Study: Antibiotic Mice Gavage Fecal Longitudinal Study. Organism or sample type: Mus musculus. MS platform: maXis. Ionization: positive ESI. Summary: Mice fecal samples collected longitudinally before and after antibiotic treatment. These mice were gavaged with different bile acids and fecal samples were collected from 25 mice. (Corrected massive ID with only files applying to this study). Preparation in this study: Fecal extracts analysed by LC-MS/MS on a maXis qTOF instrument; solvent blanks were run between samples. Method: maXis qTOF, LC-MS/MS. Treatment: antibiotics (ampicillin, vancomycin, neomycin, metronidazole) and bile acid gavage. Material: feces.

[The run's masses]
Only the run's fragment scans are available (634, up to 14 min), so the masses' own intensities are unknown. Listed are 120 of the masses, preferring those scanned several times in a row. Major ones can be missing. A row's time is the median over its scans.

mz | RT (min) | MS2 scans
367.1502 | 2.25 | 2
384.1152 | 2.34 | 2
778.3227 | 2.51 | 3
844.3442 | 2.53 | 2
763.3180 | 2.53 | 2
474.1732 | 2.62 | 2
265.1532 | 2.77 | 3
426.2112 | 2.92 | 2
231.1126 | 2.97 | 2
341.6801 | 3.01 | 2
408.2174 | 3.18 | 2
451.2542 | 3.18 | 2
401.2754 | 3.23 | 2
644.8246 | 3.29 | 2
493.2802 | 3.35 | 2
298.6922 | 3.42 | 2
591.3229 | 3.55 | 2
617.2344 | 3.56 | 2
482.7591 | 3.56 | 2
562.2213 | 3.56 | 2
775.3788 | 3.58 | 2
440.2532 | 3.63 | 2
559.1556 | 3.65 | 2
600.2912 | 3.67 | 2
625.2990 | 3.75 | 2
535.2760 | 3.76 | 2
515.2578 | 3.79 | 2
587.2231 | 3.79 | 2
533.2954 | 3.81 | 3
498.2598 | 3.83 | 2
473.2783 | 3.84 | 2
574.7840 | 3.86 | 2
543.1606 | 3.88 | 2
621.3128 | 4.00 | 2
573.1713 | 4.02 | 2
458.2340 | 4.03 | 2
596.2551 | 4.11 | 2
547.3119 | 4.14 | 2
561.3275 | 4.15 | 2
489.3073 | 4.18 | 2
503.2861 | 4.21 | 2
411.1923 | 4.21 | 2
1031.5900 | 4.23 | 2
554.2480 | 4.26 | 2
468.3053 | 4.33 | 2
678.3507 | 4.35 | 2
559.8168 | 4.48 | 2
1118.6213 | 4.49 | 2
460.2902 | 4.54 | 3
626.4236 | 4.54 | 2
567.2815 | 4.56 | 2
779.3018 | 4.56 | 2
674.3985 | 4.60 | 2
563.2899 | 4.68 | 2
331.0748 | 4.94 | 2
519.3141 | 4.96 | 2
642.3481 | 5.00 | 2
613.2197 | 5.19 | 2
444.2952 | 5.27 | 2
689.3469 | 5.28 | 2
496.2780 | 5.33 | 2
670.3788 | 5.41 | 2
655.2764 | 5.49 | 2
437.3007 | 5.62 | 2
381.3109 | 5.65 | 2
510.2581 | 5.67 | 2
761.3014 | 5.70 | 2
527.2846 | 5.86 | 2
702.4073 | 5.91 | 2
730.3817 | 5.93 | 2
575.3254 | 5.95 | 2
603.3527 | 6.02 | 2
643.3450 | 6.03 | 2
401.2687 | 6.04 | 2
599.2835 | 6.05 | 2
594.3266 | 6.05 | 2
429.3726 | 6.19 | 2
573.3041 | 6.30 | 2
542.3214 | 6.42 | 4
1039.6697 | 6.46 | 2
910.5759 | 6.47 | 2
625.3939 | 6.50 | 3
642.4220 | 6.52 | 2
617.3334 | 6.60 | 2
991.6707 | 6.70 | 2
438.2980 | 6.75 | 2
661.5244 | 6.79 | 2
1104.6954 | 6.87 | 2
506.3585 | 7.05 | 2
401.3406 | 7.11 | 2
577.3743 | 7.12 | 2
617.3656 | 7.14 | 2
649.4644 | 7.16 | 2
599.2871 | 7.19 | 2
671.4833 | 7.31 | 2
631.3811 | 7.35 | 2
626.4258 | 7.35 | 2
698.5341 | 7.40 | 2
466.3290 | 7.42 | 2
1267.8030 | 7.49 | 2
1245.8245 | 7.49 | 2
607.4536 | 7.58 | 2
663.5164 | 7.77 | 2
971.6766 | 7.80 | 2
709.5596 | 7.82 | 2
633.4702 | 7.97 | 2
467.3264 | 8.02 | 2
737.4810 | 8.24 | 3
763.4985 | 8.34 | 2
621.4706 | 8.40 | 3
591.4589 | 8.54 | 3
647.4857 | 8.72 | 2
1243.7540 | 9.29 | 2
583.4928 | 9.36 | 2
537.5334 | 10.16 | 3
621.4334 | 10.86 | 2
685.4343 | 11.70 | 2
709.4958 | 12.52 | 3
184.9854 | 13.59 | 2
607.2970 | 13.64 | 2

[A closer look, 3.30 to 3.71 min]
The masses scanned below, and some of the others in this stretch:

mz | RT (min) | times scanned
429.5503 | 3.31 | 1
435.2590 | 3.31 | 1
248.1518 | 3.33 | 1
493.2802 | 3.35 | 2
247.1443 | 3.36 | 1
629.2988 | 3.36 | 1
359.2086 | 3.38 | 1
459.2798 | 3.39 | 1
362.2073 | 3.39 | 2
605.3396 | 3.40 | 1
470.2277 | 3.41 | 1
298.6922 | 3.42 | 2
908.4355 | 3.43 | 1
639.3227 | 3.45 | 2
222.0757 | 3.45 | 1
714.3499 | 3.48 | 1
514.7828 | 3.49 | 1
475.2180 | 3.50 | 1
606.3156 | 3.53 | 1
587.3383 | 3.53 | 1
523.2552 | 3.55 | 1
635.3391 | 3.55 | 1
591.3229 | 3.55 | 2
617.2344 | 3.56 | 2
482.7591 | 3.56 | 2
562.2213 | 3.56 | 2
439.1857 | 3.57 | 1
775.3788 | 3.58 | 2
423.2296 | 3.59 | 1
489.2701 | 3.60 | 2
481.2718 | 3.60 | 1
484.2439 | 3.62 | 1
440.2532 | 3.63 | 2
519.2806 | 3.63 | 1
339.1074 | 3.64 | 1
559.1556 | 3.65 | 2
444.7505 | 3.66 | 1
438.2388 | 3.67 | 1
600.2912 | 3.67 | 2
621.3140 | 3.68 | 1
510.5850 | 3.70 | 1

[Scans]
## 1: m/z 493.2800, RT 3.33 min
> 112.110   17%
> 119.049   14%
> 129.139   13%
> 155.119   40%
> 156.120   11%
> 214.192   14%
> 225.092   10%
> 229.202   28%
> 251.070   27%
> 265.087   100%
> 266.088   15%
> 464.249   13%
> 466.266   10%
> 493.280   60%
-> Likely formula C28H36N4O4 ([M+H]+, ion C28H37N4O4+). (p = 0.91).
Peaks: 119.049 C8H7O+; 129.139 C7H17N2+; 229.202 C11H25N4O+; 251.070 C16H11O3+; 265.087 C17H13O3+; 493.280 C28H37N4O4+ (precursor)
Possible structures for C28H36N4O4 [M+H]+ (probability): O=C1C2c3cc(ccc3OC2c2ccc(O)cc2)C2CC(O)=NCCCN1CCCCNCCCN2: 0.27; O=C1CC2NCCCNCCCCN(CCCN1)C(=O)C=Cc1ccc(O)c(c1)Oc1ccc2cc1: 0.15; O=C1CC2NCCCNCCCCN(CCCN1)C(=O)C1c3c(cccc32)OC1c1ccc(O)cc1: 0.14; not listed: 0.44

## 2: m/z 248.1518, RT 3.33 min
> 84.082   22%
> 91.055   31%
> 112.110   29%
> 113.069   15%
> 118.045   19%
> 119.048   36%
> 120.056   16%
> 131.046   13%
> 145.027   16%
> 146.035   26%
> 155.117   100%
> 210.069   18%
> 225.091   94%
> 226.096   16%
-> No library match. No formula scored well. Low-mass fragments fit 84.082 C5H10N+.

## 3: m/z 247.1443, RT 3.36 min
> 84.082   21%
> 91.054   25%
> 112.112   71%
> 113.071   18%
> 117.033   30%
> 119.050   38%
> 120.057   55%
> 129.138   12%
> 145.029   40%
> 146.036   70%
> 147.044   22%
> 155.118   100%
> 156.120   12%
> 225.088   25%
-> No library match. Formula candidates: C14H19N2O2+ 0.53. If C14H19N2O2+: fragment formulas: 155.118 C8H15N2O+, 147.044 C9H7O2+, 145.029 C9H5O2+, 117.033 C8H5O+, 113.071 C5H9N2O+, 112.112 C7H14N+, 91.054 C7H7+.

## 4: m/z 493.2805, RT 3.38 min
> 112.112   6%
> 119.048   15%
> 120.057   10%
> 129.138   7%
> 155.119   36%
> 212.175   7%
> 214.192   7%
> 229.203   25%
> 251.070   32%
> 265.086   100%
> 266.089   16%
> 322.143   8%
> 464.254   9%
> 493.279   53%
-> Tentatively O=C1C2c3cc(ccc3OC2c2ccc(O)cc2)C2CC(O)=NCCCN1CCCCNCCCN2 or a related isomer (C28H36N4O4, [M+H]+). (p = 0.51). Class: 2-arylbenzofuran flavonoids.
Peaks: 112.112 C7H14N+; 119.048 C8H7O+; 129.138 C7H17N2+; 155.119 C8H15N2O+; 212.175 C11H22N3O+; 214.192 C11H24N3O+; 229.203 C11H25N4O+; 251.070 C16H11O3+; 265.086 C17H13O3+; 322.143 C20H20NO3+ loss of C8H17N3O; 464.254 C27H34N3O4+ loss of CH3N; 493.279 C28H37N4O4+ (precursor)
Possible structures for C28H36N4O4 [M+H]+ (probability): O=C1C2c3cc(ccc3OC2c2ccc(O)cc2)C2CC(O)=NCCCN1CCCCNCCCN2: 0.35; O=C1CC2NCCCNCCCCN(CCCN1)C(=O)C=Cc1ccc(O)c(c1)Oc1ccc2cc1: 0.12; O=C1CC2NCCCNCCCCN(CCCN1)C(=O)C1c3c(cccc32)OC1c1ccc(O)cc1: 0.11; O=C1CC2NCCCCNCCCN(CCCN1)C(=O)C1c3cc2ccc3OC1c1ccc(O)cc1: 0.06; not listed: 0.36

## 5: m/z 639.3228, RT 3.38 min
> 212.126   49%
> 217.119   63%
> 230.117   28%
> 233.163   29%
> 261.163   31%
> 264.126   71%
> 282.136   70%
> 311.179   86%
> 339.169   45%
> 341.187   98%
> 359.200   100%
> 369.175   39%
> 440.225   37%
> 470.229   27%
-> Likely formula C30H46N4O11 ([M+H]+, ion C30H47N4O11+). This scan alone may not settle the call. (p = 0.85).
Peaks: 212.126 C9H16N4O2+•; 217.119 C12H15N3O+•; 230.117 C14H16NO2+; 233.163 C14H21N2O+; 261.163 C20H21+; 264.126 C17H16N2O+•; 282.136 C17H18N2O2+•; 311.179 C24H23+; 339.169 C20H23N2O3+; 341.187 C20H25N2O3+; 359.200 C13H31N2O9+; 470.229 C27H34O7+•
Possible structures for C30H46N4O11 [M+H]+ (probability): CC(C)CC(NC(=O)C(Cc1ccccc1)NCC(=O)C(O)C(O)C(O)CO)C(=O)NC(C(=O)N1CCCC1C(=O)O)C(C)O (in silico): 0.10; not listed: 0.90

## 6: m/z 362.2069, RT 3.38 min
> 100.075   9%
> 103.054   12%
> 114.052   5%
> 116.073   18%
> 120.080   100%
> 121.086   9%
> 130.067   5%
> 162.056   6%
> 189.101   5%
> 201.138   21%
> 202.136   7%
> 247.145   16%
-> Tentatively Val-Phe-Pro, CC(C)C(N)C(=O)NC(Cc1ccccc1)C(=O)N1CCCC1C(=O)O or a related isomer (C19H27N3O4, [M+H]+). (p = 0.52). Class: Carboxylic acids and derivatives.
Peaks: 100.075 C5H10NO+; 103.054 C8H7+; 120.080 C8H10N+; 189.101 C11H13N2O+ loss of C8H15NO3; 201.138 C13H17N2+ loss of C6H11NO4; 247.145 C14H19N2O2+ loss of C5H9NO2
Possible structures for C19H27N3O4 [M+H]+ (probability): Val-Phe-Pro, CC(C)C(N)C(=O)NC(Cc1ccccc1)C(=O)N1CCCC1C(=O)O: 0.07; Phe-Val-Pro, CC(C)C(NC(=O)C(N)Cc1ccccc1)C(=O)N1CCCC1C(=O)O: 0.05; not listed: 0.88

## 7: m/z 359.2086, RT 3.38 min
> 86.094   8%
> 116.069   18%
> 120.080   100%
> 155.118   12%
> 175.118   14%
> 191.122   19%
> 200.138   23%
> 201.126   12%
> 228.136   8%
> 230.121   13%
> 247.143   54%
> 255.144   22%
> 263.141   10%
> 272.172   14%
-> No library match. No formula scored well. Low-mass fragments fit 155.118 C8H15N2O+, 120.080 C8H10N+.

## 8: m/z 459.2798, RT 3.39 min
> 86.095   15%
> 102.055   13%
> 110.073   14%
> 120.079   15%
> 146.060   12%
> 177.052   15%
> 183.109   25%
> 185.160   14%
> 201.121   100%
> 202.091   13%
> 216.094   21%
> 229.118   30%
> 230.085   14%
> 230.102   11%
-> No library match. No formula scored well. Low-mass fragments fit 102.055 C4H8NO2+, 86.095 C5H12N+.

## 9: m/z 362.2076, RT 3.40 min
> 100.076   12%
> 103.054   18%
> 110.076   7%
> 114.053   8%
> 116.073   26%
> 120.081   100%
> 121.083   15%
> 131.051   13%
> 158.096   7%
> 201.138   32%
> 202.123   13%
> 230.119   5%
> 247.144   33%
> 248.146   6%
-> Tentatively Val-Phe-Pro, CC(C)C(N)C(=O)NC(Cc1ccccc1)C(=O)N1CCCC1C(=O)O or a related isomer (C19H27N3O4, [M+H]+). (p = 0.52). Class: Carboxylic acids and derivatives.
Peaks: 100.076 C5H10NO+; 103.054 C8H7+; 120.081 C8H10N+; 158.096 C11H12N+; 201.138 C13H17N2+ loss of C6H11NO4; 202.123 C13H16NO+ loss of C6H12N2O3; 247.144 C14H19N2O2+ loss of C5H9NO2
Possible structures for C19H27N3O4 [M+H]+ (probability): Val-Phe-Pro, CC(C)C(N)C(=O)NC(Cc1ccccc1)C(=O)N1CCCC1C(=O)O: 0.07; Phe-Val-Pro, CC(C)C(NC(=O)C(N)Cc1ccccc1)C(=O)N1CCCC1C(=O)O: 0.05; not listed: 0.88

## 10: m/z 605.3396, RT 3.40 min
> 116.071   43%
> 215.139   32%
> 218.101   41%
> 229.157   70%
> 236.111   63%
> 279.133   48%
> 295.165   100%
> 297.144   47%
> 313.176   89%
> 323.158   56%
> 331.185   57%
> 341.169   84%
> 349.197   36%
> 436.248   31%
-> Likely formula C27H48N4O11 ([M+H]+, ion C27H49N4O11+). (p = 0.90). Class: Carboxylic acids and derivatives.
Peaks: 116.071 C5H10NO2+; 215.139 C10H19N2O3+; 218.101 C9H16NO5+; 229.157 C14H19N3+•; 279.133 C14H19N2O4+; 295.165 C15H23N2O4+; 297.144 C14H21N2O5+; 313.176 C15H25N2O5+; 323.158 C16H23N2O5+; 331.185 C15H27N2O6+; 341.169 C16H25N2O6+; 349.197 C15H29N2O7+

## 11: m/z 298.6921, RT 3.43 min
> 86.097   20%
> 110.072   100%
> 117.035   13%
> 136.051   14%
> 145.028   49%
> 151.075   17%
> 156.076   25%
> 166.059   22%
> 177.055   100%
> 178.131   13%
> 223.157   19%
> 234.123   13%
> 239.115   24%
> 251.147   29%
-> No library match. No formula scored well. Low-mass fragments fit 86.097 C5H12N+.

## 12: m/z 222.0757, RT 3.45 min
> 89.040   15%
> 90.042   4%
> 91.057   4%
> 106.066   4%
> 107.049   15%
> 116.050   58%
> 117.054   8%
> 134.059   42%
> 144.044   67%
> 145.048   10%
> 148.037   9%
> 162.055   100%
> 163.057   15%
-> Likely formula C11H11NO4 ([M+H]+, ion C11H12NO4+). (p = 0.99). Class: Indoles and derivatives.
Peaks: 107.049 C7H7O+ loss of C4H5NO3; 116.050 C8H6N+ loss of C3H6O4; 134.059 C8H8NO+ loss of C3H4O3; 144.044 C9H6NO+ loss of C2H6O3; 162.055 C9H8NO2+ loss of C2H4O2
Possible structures for C11H11NO4 [M+H]+ (probability): 3,5-dihydroxy-3-(2-oxopropyl)-1H-indol-2-one, CC(=O)CC1(O)C(=O)Nc2ccc(O)cc21: 0.22; Methyl 5-hydroxyoxindole-3-acetate, COC(=O)CC1C(=O)Nc2ccc(O)cc21: 0.16; (7-hydroxy-2-oxo-3,4-dihydro-1H-quinolin-3-yl) acetate, CC(=O)OC1Cc2ccc(O)cc2NC1=O: 0.03; not listed: 0.59

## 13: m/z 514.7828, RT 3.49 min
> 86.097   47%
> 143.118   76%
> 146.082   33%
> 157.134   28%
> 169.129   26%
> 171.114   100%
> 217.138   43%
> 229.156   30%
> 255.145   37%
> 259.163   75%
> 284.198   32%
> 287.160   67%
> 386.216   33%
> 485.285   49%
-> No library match. No formula scored well. Low-mass fragments fit 157.134 C8H17N2O+, 143.118 C7H15N2O+, 86.097 C5H12N+.

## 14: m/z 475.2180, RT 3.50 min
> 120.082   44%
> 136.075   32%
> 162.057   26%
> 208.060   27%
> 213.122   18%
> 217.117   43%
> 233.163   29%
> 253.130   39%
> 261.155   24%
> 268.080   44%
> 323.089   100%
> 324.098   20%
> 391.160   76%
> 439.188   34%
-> Best ion formula, uncertain: C23H31N4O7+. (p = 0.55).
Peaks: 120.082 C8H10N+; 136.075 C8H10NO+; 208.060 C10H10NO4+; 213.122 C10H17N2O3+; 217.117 C9H17N2O4+; 233.163 C14H21N2O+; 253.130 C11H17N4O3+; 261.155 C10H21N4O4+; 323.089 C14H15N2O7+ loss of C9H16N2; 324.098 C19H16O5+•; 391.160 C18H23N4O6+ loss of C5H8O

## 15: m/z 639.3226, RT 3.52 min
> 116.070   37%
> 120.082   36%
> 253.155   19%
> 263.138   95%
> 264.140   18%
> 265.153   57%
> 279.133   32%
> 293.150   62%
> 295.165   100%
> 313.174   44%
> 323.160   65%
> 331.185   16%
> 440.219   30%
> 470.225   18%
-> Best ion formula, uncertain: C30H47N4O11+. (p = 0.64).
Peaks: 116.070 C5H10NO2+; 120.082 C8H10N+; 253.155 C13H21N2O3+; 263.138 C14H19N2O3+; 265.153 C14H21N2O3+; 279.133 C14H19N2O4+; 293.150 C15H21N2O4+; 295.165 C15H23N2O4+; 313.174 C15H25N2O5+; 323.160 C16H23N2O5+; 331.185 C15H27N2O6+; 440.219 C26H32O6+•; 470.225 C22H34N2O9+•
Possible structures for C30H46N4O11 [M+H]+ (probability): CC(C)CC(NC(=O)C(NCC(=O)C(O)C(O)C(O)CO)C(C)O)C(=O)NC(Cc1ccccc1)C(=O)N1CCCC1C(=O)O (in silico): 0.14; not listed: 0.86

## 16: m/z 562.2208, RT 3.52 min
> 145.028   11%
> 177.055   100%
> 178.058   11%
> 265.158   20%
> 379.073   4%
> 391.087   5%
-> Likely formula C27H35N3O8S ([M+H]+, ion C27H36N3O8S+). (p = 0.82). Class: Cinnamic acids and derivatives.
Peaks: 145.028 C9H5O2+; 177.055 C10H9O3+
Possible structures for C27H35N3O8S [M+H]+ (probability): COc1cc(C=CC(=O)NCCCCNC(=O)CC(SCC(N)C(=O)O)c2ccc(O)c(OC)c2)ccc1O (in silico): 0.17; not listed: 0.83

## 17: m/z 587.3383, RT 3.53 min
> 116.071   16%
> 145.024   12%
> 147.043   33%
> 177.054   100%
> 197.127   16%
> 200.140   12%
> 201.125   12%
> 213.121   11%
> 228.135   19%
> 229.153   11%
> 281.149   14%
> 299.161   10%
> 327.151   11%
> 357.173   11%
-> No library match. No formula scored well. Low-mass fragments fit 116.071 C5H10NO2+.

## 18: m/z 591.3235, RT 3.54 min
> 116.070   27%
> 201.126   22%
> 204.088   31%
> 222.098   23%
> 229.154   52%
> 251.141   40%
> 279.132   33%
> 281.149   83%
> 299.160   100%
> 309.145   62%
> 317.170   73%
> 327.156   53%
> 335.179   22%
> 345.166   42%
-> Best ion formula, uncertain: C26H47N4O11+. This scan alone may not settle the call. (p = 0.73).
Peaks: 116.070 C5H10NO2+; 201.126 C12H15N3+•; 204.088 C11H12N2O2+•; 222.098 C8H16NO6+; 229.154 C11H21N2O3+; 251.141 C16H17N3+•; 279.132 C14H19N2O4+; 281.149 C14H21N2O4+; 299.160 C14H23N2O5+; 309.145 C15H21N2O5+; 317.170 C14H25N2O6+; 327.156 C15H23N2O6+; 335.179 C14H27N2O7+; 345.166 C15H25N2O7+

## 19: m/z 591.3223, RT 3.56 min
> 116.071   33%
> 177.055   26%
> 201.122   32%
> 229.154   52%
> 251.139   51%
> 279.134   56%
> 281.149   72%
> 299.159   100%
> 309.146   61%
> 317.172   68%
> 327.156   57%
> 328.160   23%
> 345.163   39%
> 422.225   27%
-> Likely formula C26H46N4O11 ([M+H]+, ion C26H47N4O11+). (p = 0.73).
Peaks: 116.071 C5H10NO2+; 177.055 C10H9O3+; 201.122 C9H17N2O3+; 229.154 C11H21N2O3+; 251.139 C13H19N2O3+; 279.134 C14H19N2O4+; 281.149 C14H21N2O4+; 299.159 C14H23N2O5+; 309.146 C15H21N2O5+; 317.172 C14H25N2O6+; 327.156 C15H23N2O6+; 345.163 C15H25N2O7+

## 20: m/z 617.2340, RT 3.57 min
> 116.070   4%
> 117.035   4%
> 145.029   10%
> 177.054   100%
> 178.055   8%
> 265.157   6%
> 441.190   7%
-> Likely formula C30H36N2O12 ([M+H]+, ion C30H37N2O12+). (p = 0.92).
Peaks: 116.070 C5H10NO2+; 145.029 C9H5O2+; 177.054 C10H9O3+; 265.157 C19H21O+; 441.190 C25H29O7+ loss of C5H8N2O5
Possible structures for C30H36N2O12 [M+H]+ (probability): COc1cc(C=CC(=O)NCCCCNC(=O)C=Cc2ccc(OC3OC(C(=O)O)C(O)C(O)C3O)c(OC)c2)ccc1O (in silico): 0.20; not listed: 0.80

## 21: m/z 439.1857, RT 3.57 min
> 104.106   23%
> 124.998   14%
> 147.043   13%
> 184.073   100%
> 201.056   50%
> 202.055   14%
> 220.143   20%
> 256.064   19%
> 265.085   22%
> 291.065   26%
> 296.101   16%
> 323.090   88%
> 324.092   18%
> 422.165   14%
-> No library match. No formula scored well. Low-mass fragments fit 104.106 C5H14NO+.

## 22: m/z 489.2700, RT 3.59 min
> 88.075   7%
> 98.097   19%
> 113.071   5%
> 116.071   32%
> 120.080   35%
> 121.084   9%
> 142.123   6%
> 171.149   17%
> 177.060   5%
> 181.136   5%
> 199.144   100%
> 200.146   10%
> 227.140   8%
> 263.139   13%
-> Best ion formula, uncertain: C25H37N4O6+. (p = 0.54).
Peaks: 88.075 C4H10NO+; 98.097 C6H12N+; 113.071 C5H9N2O+; 116.071 C5H10NO2+; 120.080 C8H10N+; 142.123 C8H16NO+; 171.149 C9H19N2O+; 199.144 C10H19N2O2+; 227.140 C11H19N2O3+; 263.139 C14H19N2O3+

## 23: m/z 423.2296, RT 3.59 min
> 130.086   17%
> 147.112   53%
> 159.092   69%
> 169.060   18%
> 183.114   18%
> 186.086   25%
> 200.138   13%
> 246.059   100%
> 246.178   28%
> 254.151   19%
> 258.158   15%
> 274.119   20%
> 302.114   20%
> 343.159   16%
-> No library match. No formula scored well. Low-mass fragments fit 169.060 C7H9N2O3+, 147.112 C6H15N2O2+.

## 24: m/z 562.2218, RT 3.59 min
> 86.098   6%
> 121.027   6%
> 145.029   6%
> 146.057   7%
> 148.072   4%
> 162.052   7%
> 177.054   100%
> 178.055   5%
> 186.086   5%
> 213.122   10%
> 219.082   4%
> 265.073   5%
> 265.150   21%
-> Likely formula C27H35N3O8S ([M+H]+, ion C27H36N3O8S+). (p = 0.78). Class: Cinnamic acids and derivatives. This scan alone may not settle the call.
Peaks: 177.054 C10H9O3+; 186.086 C7H12N3O3+; 265.073 C10H17O6S+
Possible structures for C27H35N3O8S [M+H]+ (probability): COc1cc(C=CC(=O)NCCCCNC(=O)CC(SCC(N)C(=O)O)c2ccc(O)c(OC)c2)ccc1O (in silico): 0.12; not listed: 0.88

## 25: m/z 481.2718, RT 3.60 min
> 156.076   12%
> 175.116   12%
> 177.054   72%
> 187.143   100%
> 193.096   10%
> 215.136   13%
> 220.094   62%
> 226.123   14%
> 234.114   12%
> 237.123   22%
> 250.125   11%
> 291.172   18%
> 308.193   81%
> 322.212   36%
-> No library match. No formula scored well. Low-mass fragments fit 156.076 C6H10N3O2+.

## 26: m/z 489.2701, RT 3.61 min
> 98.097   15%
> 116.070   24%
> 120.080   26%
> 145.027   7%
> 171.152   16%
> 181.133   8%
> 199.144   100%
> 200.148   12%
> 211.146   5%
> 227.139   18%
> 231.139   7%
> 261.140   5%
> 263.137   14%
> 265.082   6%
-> Best ion formula, uncertain: C25H37N4O6+. (p = 0.54).
Peaks: 98.097 C6H12N+; 116.070 C5H10NO2+; 120.080 C8H10N+; 145.027 C9H5O2+; 181.133 C10H17N2O+; 199.144 C10H19N2O2+; 227.139 C11H19N2O3+; 231.139 C15H19O2+; 263.137 C14H19N2O3+; 265.082 C12H13N2O5+

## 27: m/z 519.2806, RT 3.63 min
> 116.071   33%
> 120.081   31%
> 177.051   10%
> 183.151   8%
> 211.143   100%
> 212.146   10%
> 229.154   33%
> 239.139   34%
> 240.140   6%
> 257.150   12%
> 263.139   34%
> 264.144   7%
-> Ion formula C26H39N4O7+; adduct and structure open. (p = 0.91). Class: Carboxylic acids and derivatives.
Peaks: 116.071 C5H10NO2+; 120.081 C8H10N+; 177.051 C5H9N2O5+; 211.143 C11H19N2O2+; 229.154 C11H21N2O3+; 239.139 C12H19N2O3+; 257.150 C12H21N2O4+; 263.139 C14H19N2O3+

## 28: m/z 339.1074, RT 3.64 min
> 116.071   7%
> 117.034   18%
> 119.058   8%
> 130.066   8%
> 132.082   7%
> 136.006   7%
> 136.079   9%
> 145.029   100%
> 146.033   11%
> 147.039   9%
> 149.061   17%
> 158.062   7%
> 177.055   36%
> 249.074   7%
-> Ion formula C16H19O8+; adduct and structure open. This scan alone may not settle the call.

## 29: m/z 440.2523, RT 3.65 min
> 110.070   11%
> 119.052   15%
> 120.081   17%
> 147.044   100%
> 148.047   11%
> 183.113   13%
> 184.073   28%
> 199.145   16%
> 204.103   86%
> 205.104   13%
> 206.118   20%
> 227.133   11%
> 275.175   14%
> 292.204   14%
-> Best ion formula, uncertain: C25H34N3O4+. (p = 0.53).
Peaks: 110.070 C5H8N3+; 120.081 C8H10N+; 147.044 C9H7O2+; 183.113 C9H15N2O2+; 204.103 C12H14NO2+; 206.118 C12H16NO2+; 275.175 C16H23N2O2+ loss of C9H11NO2; 292.204 C21H26N+ loss of C4H8N2O4
Possible structures for C25H33N3O4 [M+H]+ (probability): O=C(C=Cc1ccc(O)cc1)NCCCNCCCCNC(=O)CCc1ccc(O)cc1 (in silico): 0.10; not listed: 0.90

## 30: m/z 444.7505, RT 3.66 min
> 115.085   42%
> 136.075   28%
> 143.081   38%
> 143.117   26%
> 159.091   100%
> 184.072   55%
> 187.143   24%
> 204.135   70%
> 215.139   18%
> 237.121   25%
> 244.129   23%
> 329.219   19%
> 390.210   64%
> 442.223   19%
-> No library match. No formula scored well. Low-mass fragments fit 159.091 C10H11N2+, 143.081 C6H11N2O2+.

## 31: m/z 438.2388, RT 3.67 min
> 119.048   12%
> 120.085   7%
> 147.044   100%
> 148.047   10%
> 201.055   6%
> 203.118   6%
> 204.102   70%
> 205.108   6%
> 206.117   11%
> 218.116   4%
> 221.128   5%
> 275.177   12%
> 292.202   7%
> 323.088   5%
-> [M+H]+ of C25H31N3O4, probably Dicoumaroyl Spermidine, O=C(C=Cc1ccc(O)cc1)NCCCCNCCCNC(=O)C=Cc1ccc(O)cc1. (p = 0.74).
Peaks: 119.048 C8H7O+ (*C=Cc1ccc(O)cc1); 147.044 C9H7O2+ coumaroyl acylium; 201.055 C12H9O3+; 203.118 C12H15N2O+; 204.102 C12H14NO2+ (*CCCNC(=O)C=Cc1ccc(O)cc1); 206.117 C12H16NO2+ (*CCCNC(=O)C=Cc1ccc(O)cc1); 218.116 C13H16NO2+ (*CCCCNC(=O)C=Cc1ccc(O)cc1); 221.128 C12H17N2O2+ (*NCCCNC(=O)C=Cc1ccc(O)cc1); 275.177 C16H23N2O2+ loss of C9H9NO2; 292.202 C16H26N3O2+ loss of C9H6O2
Possible structures for C25H31N3O4 [M+H]+ (probability): Dicoumaroyl Spermidine, O=C(C=Cc1ccc(O)cc1)NCCCCNCCCNC(=O)C=Cc1ccc(O)cc1: 0.74; O=C1CC(c2ccc(O)cc2)NCCCN(C(=O)C=Cc2ccc(O)cc2)CCCCN1: 0.07; not listed: 0.19

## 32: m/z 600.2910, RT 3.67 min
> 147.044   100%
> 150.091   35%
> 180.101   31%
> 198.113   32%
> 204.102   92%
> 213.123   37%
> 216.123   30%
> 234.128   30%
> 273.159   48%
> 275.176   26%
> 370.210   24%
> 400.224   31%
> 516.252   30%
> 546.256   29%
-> Likely formula C31H41N3O9 ([M+H]+, ion C31H42N3O9+). (p = 0.92).
Peaks: 147.044 C9H7O2+; 150.091 C9H12NO+; 180.101 C10H14NO2+; 198.113 C10H16NO3+; 204.102 C12H14NO2+; 213.123 C10H17N2O3+; 216.123 C10H18NO4+; 234.128 C17H16N+; 273.159 C16H21N2O2+; 275.176 C16H23N2O2+
Possible structures for C31H41N3O9 [M+H]+ (probability): O=C(C=Cc1ccc(O)cc1)NCCCN(CCCCNCC(=O)C(O)C(O)C(O)CO)C(=O)C=Cc1ccc(O)cc1 (in silico): 0.15; not listed: 0.85

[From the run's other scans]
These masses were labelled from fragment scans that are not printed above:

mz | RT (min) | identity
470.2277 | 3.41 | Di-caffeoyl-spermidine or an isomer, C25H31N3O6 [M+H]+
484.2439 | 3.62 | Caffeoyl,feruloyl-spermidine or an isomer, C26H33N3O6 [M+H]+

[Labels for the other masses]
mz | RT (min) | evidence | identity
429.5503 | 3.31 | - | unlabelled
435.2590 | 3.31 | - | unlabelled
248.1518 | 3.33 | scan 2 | unlabelled
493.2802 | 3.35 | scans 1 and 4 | tentatively O=C1C2c3cc(ccc3OC2c2ccc(O)cc2)C2CC(O)=NCCCN1CCCCNCCCN2 or an isomer, C28H36N4O4 [M+H]+
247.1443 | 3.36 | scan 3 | unlabelled
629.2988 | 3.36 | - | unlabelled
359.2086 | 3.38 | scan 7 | unlabelled
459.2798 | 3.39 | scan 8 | unlabelled
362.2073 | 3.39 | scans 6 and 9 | tentatively Val-Phe-Pro or an isomer, C19H27N3O4 [M+H]+
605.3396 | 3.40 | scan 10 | probably C27H48N4O11 [M+H]+
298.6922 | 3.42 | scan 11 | unlabelled
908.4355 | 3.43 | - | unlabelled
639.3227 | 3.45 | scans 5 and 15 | probably C30H46N4O11 [M+H]+
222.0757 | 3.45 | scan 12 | probably C11H11NO4 [M+H]+
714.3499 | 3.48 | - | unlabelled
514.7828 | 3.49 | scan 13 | unlabelled
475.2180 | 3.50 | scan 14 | tentatively C23H31N4O7+
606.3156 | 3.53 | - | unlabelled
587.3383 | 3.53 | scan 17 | unlabelled
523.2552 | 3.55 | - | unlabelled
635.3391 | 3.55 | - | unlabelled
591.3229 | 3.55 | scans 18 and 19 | probably C26H46N4O11 [M+H]+
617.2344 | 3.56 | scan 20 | probably C30H36N2O12 [M+H]+
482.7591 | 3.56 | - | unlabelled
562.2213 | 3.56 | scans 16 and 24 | probably C27H35N3O8S [M+H]+
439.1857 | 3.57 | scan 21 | unlabelled
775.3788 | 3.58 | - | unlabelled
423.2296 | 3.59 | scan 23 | unlabelled
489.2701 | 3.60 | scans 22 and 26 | tentatively C25H37N4O6+
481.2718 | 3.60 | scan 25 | unlabelled
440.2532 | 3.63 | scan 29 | tentatively C25H34N3O4+
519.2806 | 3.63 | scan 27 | C26H39N4O7+
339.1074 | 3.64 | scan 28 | probably C16H19O8+
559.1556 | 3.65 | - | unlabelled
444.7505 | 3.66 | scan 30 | unlabelled
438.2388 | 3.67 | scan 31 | likely Dicoumaroyl Spermidine, C25H31N3O4 [M+H]+
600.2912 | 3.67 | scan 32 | probably C31H41N3O9 [M+H]+
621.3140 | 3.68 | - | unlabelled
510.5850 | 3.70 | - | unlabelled